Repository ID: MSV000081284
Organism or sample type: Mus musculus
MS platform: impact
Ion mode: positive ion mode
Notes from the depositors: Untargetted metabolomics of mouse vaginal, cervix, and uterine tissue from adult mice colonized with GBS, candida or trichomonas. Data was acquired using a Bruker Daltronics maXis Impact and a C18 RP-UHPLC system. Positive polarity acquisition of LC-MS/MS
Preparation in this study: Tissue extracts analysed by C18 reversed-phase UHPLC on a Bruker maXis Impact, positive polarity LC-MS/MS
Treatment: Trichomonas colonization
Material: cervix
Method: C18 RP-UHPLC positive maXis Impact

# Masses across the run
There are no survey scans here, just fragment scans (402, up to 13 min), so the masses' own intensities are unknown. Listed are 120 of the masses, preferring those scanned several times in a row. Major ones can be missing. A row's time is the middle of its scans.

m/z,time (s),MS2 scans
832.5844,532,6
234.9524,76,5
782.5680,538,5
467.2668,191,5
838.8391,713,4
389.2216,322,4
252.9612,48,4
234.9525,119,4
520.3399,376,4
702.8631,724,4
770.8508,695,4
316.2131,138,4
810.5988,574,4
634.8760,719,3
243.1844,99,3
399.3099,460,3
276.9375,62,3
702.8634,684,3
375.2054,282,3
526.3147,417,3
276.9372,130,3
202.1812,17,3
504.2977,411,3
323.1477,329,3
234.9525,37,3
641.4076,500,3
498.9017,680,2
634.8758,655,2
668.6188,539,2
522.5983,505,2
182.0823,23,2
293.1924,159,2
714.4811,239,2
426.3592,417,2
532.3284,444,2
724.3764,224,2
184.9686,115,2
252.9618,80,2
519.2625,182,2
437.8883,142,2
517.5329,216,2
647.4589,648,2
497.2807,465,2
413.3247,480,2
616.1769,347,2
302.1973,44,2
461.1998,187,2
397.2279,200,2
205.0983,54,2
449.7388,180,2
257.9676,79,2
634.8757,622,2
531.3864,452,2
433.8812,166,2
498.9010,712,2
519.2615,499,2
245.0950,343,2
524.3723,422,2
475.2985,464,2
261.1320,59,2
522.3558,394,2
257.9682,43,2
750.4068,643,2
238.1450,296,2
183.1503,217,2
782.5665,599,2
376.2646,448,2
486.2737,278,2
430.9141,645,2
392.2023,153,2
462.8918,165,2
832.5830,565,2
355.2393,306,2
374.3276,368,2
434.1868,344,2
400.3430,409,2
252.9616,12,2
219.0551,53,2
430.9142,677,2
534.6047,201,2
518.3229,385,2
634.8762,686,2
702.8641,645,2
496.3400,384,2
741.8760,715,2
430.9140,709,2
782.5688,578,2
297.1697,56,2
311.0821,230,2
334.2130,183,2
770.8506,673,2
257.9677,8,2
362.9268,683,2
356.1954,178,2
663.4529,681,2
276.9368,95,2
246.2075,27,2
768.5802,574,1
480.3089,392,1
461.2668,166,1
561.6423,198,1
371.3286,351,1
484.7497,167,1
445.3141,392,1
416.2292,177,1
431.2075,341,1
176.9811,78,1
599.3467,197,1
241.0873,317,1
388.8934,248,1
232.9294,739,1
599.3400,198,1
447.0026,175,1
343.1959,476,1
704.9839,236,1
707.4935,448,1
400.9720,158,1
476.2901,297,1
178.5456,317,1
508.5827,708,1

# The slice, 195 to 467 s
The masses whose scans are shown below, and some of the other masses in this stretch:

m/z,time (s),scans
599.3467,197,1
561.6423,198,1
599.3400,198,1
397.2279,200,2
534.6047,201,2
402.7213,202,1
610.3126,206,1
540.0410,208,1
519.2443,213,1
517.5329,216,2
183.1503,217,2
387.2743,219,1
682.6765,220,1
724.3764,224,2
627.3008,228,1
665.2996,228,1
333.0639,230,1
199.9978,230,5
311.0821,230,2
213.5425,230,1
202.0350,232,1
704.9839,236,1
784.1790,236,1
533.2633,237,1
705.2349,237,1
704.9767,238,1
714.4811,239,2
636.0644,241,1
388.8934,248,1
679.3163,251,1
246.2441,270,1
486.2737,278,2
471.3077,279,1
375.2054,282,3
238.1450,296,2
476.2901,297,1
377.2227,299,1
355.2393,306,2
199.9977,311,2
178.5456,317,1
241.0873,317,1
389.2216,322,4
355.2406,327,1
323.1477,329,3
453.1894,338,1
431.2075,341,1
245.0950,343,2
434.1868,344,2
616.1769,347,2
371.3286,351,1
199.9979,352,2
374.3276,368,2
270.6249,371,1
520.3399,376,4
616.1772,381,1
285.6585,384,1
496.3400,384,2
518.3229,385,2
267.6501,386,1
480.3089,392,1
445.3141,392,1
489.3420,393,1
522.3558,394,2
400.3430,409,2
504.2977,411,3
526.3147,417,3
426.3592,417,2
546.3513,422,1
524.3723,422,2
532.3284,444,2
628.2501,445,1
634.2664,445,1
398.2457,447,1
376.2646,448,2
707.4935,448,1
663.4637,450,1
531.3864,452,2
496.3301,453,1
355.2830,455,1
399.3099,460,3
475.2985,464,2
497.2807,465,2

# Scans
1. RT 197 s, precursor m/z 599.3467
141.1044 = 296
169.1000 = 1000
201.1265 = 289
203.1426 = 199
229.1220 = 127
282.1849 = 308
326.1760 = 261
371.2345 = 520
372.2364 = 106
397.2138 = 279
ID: C27H47N6O9+; most likely C27H46N6O9 as [M+H]+. No structure assigned. Likely class: Polypeptides.
Fragment ions:
326.1760 C20H24NO3+
371.2345 C22H31N2O3+

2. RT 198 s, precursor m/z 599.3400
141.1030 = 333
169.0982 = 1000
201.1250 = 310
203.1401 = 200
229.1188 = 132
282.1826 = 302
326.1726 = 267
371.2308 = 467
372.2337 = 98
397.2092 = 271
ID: C27H47N6O9+; most likely C27H46N6O9 as [M+H]+. No structure assigned.
Fragment ions:
141.1030 C7H13N2O+
169.0982 C8H13N2O2+
201.1250 C9H17N2O3+
203.1401 C9H19N2O3+
282.1826 C14H24N3O3+
326.1726 C15H24N3O5+

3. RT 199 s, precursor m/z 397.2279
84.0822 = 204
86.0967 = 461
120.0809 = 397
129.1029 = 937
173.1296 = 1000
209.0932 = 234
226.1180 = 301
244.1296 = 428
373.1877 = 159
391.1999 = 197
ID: Low-mass fragments fit 86.0967 C5H12N+, 84.0822 C5H10N+. Possible markers: 86.0967 (leucine or isoleucine immonium), 84.0822 (lysine or pipecolate immonium).

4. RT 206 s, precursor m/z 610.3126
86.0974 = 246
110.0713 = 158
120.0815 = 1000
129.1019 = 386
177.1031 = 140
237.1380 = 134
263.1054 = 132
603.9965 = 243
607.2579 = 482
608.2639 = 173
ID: Low-mass fragments fit 120.0815 C8H10N+, 86.0974 C5H12N+. Possible markers: 120.0815 (phenylalanine immonium), 86.0974 (leucine or isoleucine immonium).

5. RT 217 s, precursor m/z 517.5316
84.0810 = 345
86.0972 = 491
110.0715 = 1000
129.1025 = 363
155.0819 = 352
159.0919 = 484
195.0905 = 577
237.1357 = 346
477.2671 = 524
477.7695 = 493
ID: Low-mass fragments fit 86.0972 C5H12N+, 84.0810 C5H10N+. Possible markers: 86.0972 (leucine or isoleucine immonium), 84.0810 (lysine or pipecolate immonium).

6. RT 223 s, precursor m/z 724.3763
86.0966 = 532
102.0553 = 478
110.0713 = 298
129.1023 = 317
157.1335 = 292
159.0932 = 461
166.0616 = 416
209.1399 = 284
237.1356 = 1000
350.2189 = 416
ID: Low-mass fragments fit 102.0553 C4H8NO2+, 86.0966 C5H12N+. Possible markers: 86.0966 (leucine or isoleucine immonium).

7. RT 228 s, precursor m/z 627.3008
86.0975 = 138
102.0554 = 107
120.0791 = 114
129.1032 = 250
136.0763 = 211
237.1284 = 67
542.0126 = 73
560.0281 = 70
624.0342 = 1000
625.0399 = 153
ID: Low-mass fragments fit 102.0554 C4H8NO2+, 86.0975 C5H12N+.

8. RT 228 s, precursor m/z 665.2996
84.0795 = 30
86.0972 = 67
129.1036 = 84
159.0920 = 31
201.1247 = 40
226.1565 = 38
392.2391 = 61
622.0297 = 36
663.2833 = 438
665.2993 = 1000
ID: Low-mass fragments fit 86.0972 C5H12N+. Possible markers: 86.0972 (leucine or isoleucine immonium).

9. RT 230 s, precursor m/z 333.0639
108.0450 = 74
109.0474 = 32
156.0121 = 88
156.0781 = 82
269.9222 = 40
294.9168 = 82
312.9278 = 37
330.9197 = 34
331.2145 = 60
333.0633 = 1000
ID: [M+Na]+ of C12H14N4O4S; a weak lead is Sulfadimethoxine, COc1cc(NS(=O)(=O)c2ccc(N)cc2)nc(OC)n1 or something close to it. Likely class: Benzene and substituted derivatives. This scan alone may not settle the call.
Structure candidates for C12H14N4O4S [M+Na]+, most likely first:
37% Sulfadimethoxine, COc1cc(NS(=O)(=O)c2ccc(N)cc2)nc(OC)n1
27% Sulfadoxine, COc1ncnc(NS(=O)(=O)c2ccc(N)cc2)c1OC
7% sulphamoprine, COc1cc(OC)nc(NS(=O)(=O)c2ccc(N)cc2)n1
29% not listed
Fragment ions:
108.0450 C6H6NO+
156.0121 C6H6NO2S+
333.0633 C12H14N4NaO4S+ (precursor)

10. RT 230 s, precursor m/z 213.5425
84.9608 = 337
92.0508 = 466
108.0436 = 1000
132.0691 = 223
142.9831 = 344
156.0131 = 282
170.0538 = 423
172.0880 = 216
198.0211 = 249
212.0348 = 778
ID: Unassigned.

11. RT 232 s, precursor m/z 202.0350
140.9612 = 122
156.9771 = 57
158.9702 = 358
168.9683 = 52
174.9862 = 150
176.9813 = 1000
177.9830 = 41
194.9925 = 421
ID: Likely inorganic or metal-containing ion.

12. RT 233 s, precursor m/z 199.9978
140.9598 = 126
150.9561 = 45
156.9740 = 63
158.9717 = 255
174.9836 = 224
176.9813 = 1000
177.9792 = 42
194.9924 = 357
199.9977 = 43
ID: Likely inorganic or metal-containing ion.

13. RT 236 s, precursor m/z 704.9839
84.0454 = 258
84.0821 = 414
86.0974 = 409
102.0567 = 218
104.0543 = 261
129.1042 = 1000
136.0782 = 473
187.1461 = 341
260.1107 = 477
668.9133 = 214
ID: Level 4: C18H20BrF3N2O19 | [M+H]+.
Fragment ions:
84.0454 C4H6NO+
84.0821 C5H10N+
86.0974 C5H12N+
102.0567 C4H8NO2+
129.1042 C6H13N2O+
136.0782 C5H11FNO2+
187.1461 C9H19N2O2+

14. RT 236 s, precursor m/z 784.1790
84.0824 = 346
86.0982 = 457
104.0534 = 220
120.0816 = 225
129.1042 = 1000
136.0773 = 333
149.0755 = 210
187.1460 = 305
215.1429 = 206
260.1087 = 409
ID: Low-mass fragments fit 136.0773 C8H10NO+, 129.1042 C6H13N2O+, 120.0816 C8H10N+, 86.0982 C5H12N+, 84.0824 C5H10N+. Possible markers: 136.0773 (tyrosine immonium), 120.0816 (phenylalanine immonium), 86.0982 (leucine or isoleucine immonium).

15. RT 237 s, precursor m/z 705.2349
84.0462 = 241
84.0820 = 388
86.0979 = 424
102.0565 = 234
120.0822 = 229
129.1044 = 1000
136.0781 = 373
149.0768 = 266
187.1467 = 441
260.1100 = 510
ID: Low-mass fragments fit 120.0822 C8H10N+, 102.0565 C4H8NO2+, 86.0979 C5H12N+, 84.0820 C5H10N+, 84.0462 C4H6NO+. Possible markers: 120.0822 (phenylalanine immonium), 86.0979 (leucine or isoleucine immonium), 84.0820 (lysine or pipecolate immonium).

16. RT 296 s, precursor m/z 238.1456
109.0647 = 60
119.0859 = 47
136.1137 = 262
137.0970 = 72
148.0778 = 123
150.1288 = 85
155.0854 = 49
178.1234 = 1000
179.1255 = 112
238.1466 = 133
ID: C13H20NO3+; most likely C13H19NO3 as [M+H]+. No structure assigned.
Fragment ions:
109.0647 C7H9O+
119.0859 C9H11+
136.1137 C9H14N+
137.0970 C9H13O+
148.0778 C9H10NO+ (loss of C4H10O2)
150.1288 C10H16N+ (loss of C3H4O3)
155.0854 C12H11+
178.1234 C11H16NO+ (loss of C2H4O2)
238.1466 C13H20NO3+ (precursor)

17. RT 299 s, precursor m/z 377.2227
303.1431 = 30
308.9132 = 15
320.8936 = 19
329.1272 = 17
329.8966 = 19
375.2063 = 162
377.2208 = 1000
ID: Tentative composition C24H29N2O2+. This scan alone may not settle the call.

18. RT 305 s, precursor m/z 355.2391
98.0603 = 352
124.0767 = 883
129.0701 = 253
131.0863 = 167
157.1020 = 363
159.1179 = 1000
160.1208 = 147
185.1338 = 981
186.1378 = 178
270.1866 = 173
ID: Tentative composition C22H31N2O2+.
Fragment ions:
98.0603 C5H8NO+
124.0767 C7H10NO+
129.0701 C10H9+
131.0863 C10H11+
157.1020 C12H13+
159.1179 C12H15+
185.1338 C14H17+
270.1866 C18H24NO+ (loss of C4H7NO)

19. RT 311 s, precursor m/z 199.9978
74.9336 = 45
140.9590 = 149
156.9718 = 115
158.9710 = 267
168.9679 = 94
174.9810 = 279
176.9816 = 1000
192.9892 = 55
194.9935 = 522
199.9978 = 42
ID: Likely inorganic or metal-containing ion.

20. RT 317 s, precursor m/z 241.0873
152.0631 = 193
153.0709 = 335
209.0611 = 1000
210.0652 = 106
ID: [M+H]+ of C15H12O3, probably Methyl 2-benzoylbenzoate, COC(=O)c1ccccc1C(=O)c1ccccc1.
Structure candidates for C15H12O3 [M+H]+, most likely first:
78% Methyl 2-benzoylbenzoate, COC(=O)c1ccccc1C(=O)c1ccccc1
22% not listed
Fragment ions:
153.0709 C12H9+ (loss of C3H4O3)
209.0611 C14H9O2+ (loss of CH4O)

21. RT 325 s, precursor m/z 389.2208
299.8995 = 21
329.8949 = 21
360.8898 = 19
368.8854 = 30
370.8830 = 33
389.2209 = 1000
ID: Tentative composition C23H30N2NaO2+. This scan alone may not settle the call.

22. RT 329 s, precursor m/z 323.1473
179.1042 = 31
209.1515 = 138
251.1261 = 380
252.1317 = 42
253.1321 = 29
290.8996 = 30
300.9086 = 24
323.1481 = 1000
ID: Tentative composition C15H24NaO6+.
Structure candidates for C15H24O6 [M+Na]+, most likely first:
16% 2-[2-(2-prop-2-enoyloxypropoxy)propoxy]propyl prop-2-enoate, C=CC(=O)OCC(C)OCC(C)OCC(C)OC(=O)C=C
3% C=CC(=O)OC(C)COCC(C)OCC(C)OC(=O)C=C
81% not listed
Fragment ions:
179.1042 C9H16NaO2+
209.1515 C11H22NaO2+
251.1261 C12H20NaO4+ (loss of C3H4O2)
323.1481 C15H24NaO6+ (precursor)

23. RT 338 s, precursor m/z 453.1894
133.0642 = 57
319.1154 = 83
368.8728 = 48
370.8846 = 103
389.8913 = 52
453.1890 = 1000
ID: Tentative composition C24H30NaO7+. This scan alone may not settle the call.

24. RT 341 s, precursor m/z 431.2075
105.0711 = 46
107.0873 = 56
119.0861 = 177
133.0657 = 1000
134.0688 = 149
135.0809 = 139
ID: Tentative composition C24H31O7+.
Fragment ions:
105.0711 C8H9+
107.0873 C8H11+
119.0861 C9H11+
133.0657 C9H9O+
135.0809 C9H11O+

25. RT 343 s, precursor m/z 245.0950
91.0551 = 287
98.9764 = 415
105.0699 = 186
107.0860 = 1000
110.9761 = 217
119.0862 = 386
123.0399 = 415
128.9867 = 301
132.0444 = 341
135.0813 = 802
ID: Low-mass fragments fit 119.0862 C9H11+, 107.0860 C8H11+, 91.0551 C7H7+. Possible markers: 91.0551 (benzyl or tropylium).

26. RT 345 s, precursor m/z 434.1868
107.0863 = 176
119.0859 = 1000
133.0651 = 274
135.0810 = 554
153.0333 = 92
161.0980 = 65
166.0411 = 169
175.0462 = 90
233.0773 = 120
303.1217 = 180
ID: Low-mass fragments fit 119.0859 C9H11+, 107.0863 C8H11+.

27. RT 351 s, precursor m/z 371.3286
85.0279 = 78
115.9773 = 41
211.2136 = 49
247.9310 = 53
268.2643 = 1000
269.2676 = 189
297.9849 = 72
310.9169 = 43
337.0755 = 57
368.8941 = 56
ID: Tentative formulas, best first: C21H43N2O3+ 0.35.

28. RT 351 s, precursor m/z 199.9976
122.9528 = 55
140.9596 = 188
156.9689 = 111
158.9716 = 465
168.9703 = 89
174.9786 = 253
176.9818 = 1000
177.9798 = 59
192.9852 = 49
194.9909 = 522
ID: Likely inorganic or metal-containing ion.

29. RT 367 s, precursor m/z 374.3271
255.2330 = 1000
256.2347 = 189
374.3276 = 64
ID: Likely bis(2-hydroxyethyl)-methyl-(2-tetradecanoyloxyethyl)azanium, CCCCCCCCCCCCCC(=O)OCC[N+](C)(CCO)CCO or a close isomer (C21H44NO4, [M]+).
Fragment ions:
255.2330 C16H31O2+
374.3276 C21H44NO4+ (precursor)

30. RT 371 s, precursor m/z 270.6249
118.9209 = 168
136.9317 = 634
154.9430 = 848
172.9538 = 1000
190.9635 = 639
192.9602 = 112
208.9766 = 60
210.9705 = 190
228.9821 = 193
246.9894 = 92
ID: Likely inorganic or metal-containing ion.

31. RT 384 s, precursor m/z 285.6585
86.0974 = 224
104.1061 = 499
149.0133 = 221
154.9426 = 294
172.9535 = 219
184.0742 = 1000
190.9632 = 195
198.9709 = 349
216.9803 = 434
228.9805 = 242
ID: Likely inorganic or metal-containing ion. This scan alone may not settle the call.

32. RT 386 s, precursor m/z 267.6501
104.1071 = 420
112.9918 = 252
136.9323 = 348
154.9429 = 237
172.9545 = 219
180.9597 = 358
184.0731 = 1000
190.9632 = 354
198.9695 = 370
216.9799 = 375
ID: Likely inorganic or metal-containing ion. This scan alone may not settle the call.

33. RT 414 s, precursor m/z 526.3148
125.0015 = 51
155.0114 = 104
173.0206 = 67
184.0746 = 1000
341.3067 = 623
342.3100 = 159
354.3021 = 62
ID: Tentatively the lipid LPS 18:0 (C24H48NO9P, [M+H]+).
Fragment ions:
125.0015 C2H6O4P+
155.0114 C3H8O5P+
173.0206 C3H10O6P+
184.0746 C5H15NO4P+
341.3067 C21H41O3+
354.3021 C21H40NO3+

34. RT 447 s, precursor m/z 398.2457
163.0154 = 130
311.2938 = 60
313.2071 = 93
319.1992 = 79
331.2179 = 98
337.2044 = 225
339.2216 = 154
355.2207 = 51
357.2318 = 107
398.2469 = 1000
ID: Composition C26H33NNaO+; not identified further. This ion alone may not settle the call.

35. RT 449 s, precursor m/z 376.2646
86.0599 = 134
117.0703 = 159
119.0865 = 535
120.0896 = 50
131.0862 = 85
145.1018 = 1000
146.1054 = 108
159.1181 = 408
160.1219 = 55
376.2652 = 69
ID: C26H34NO+; most likely C26H33NO as [M+H]+. No structure assigned.
Fragment ions:
86.0599 C4H8NO+
117.0703 C9H9+
119.0865 C9H11+
131.0862 C10H11+
145.1018 C11H13+
159.1181 C12H15+
376.2652 C26H34NO+ (precursor)

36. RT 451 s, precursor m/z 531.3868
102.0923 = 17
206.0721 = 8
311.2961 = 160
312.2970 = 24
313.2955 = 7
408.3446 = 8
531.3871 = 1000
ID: Tentative composition C27H56NaO8+. Likely class: Organooxygen compounds. This ion alone may not settle the call.
Fragment ions:
311.2961 C20H39O2+
531.3871 C27H56NaO8+ (precursor)

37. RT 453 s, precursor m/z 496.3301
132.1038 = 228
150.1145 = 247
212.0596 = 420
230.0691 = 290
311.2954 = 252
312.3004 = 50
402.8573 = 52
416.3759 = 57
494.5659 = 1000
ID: C24H50NO7S+; most likely C24H49NO7S as [M+H]+. No structure assigned.
Structure candidates for C24H49NO7S [M+H]+, most likely first:
21% CCCCCCCCCCCCCCCCCC(=O)OCCN(CCO)CCOS(=O)(=O)O (in silico)
79% not listed
Fragment ions:
132.1038 C6H14NO2+
150.1145 C6H16NO3+
212.0596 C6H14NO5S+
311.2954 C20H39O2+
416.3759 C24H50NO4+ (loss of SO3)

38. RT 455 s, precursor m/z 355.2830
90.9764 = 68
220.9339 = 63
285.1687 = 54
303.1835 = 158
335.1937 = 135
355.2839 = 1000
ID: Composition C21H39O4+; not identified further. This scan alone may not settle the call.

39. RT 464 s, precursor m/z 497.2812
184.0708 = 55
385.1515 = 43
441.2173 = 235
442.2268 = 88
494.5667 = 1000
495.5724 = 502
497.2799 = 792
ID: Tentative composition C24H41N4O5S+. This scan alone may not settle the call. Much of the strong signal is not assigned to this ion.

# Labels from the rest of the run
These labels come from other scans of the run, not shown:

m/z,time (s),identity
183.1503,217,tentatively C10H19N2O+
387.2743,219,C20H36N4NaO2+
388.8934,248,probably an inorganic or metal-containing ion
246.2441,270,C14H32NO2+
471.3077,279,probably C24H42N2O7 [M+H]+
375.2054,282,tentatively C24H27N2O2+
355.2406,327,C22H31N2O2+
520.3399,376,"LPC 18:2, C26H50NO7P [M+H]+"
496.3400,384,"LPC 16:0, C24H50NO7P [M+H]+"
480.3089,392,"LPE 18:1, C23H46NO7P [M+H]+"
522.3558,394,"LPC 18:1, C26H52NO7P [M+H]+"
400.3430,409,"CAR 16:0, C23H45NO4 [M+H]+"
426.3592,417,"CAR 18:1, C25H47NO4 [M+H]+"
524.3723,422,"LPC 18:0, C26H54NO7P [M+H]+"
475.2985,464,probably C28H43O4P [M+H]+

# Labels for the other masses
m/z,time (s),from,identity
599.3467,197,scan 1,probably C27H46N6O9 [M+H]+
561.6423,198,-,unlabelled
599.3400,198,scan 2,probably C27H46N6O9 [M+H]+
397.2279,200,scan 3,unlabelled
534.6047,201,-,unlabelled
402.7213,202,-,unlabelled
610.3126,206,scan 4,unlabelled
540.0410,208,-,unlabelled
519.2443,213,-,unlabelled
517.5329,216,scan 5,unlabelled
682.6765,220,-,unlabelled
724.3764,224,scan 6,unlabelled
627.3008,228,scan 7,unlabelled
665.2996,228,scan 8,unlabelled
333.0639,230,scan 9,"tentatively Sulfadimethoxine or an isomer, C12H14N4O4S [M+Na]+, often an added standard"
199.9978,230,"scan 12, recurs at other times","probably an inorganic or metal-containing ion (perhaps background, or a peak's tail)"
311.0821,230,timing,"probably [M+H]+ of the molecule that gives 333.0639 (tentatively Sulfadimethoxine or an isomer), often an added standard"
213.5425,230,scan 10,unlabelled
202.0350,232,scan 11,probably an inorganic or metal-containing ion
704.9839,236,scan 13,probably C18H20BrF3N2O19 [M+H]+
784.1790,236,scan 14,unlabelled
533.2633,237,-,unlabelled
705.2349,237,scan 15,unlabelled
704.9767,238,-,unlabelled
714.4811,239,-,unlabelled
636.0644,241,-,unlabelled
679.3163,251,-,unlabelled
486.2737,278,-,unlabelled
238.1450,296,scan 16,probably C13H19NO3 [M+H]+
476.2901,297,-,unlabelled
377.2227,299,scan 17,tentatively C24H29N2O2+
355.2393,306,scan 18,tentatively C22H31N2O2+
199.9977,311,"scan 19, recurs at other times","probably an inorganic or metal-containing ion (perhaps background, or a peak's tail)"
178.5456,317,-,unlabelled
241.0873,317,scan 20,"likely Methyl 2-benzoylbenzoate, C15H12O3 [M+H]+, usually a lab contaminant"
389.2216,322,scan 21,tentatively C23H30N2NaO2+
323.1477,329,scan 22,tentatively C15H24NaO6+
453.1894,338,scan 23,tentatively C24H30NaO7+
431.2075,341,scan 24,tentatively C24H31O7+
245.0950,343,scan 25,unlabelled
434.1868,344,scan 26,unlabelled
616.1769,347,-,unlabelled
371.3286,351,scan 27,unlabelled
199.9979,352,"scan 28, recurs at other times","probably an inorganic or metal-containing ion (perhaps background, or a peak's tail)"
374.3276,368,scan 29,"likely bis(2-hydroxyethyl)-methyl-(2-tetradecanoyloxyethyl)azanium or an isomer, C21H44NO4 [M]+, usually a lab contaminant"
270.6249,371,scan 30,probably an inorganic or metal-containing ion
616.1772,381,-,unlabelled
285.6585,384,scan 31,probably an inorganic or metal-containing ion
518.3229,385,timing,probably [M+Na]+ of the molecule that gives 496.3400 (LPC 16:0)
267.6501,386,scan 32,probably an inorganic or metal-containing ion
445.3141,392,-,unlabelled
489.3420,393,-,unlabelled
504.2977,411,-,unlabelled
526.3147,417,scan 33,"tentatively LPS 18:0, C24H48NO9P [M+H]+"
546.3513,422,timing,probably [M+Na]+ of the molecule that gives 524.3723 (LPC 18:0)
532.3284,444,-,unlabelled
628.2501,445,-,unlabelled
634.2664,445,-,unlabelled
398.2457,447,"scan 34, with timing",probably [M+Na]+ of the molecule that gives 376.2646 (C26H33NO)
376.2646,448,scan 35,probably C26H33NO [M+H]+
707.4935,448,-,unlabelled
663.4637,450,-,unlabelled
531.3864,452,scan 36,tentatively C27H56NaO8+
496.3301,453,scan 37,probably C24H49NO7S [M+H]+
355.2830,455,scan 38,probably C21H39O4+
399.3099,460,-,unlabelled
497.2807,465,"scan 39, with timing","tentatively C24H41N4O5S+ (the spectrum may be mixed), though it may just be [M+Na]+ of the molecule that gives 475.2985 (C28H43O4P)"

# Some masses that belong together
- At 230 s, 2 masses probably come from one molecule, tentatively Sulfadimethoxine or an isomer (C12H14N4O4S), often an added standard: 333.0639 [M+Na]+ and 311.0821 [M+H]+.
- At 384 s, 2 masses probably come from one molecule, LPC 16:0 (C24H50NO7P): 496.3400 [M+H]+ and 518.3229 [M+Na]+.
- At 422 s, 2 masses probably come from one molecule, LPC 18:0 (C26H54NO7P): 524.3723 [M+H]+ and 546.3513 [M+Na]+.
- At 448 s, 2 masses probably come from one molecule, C26H33NO: 376.2646 [M+H]+ and 398.2457 [M+Na]+.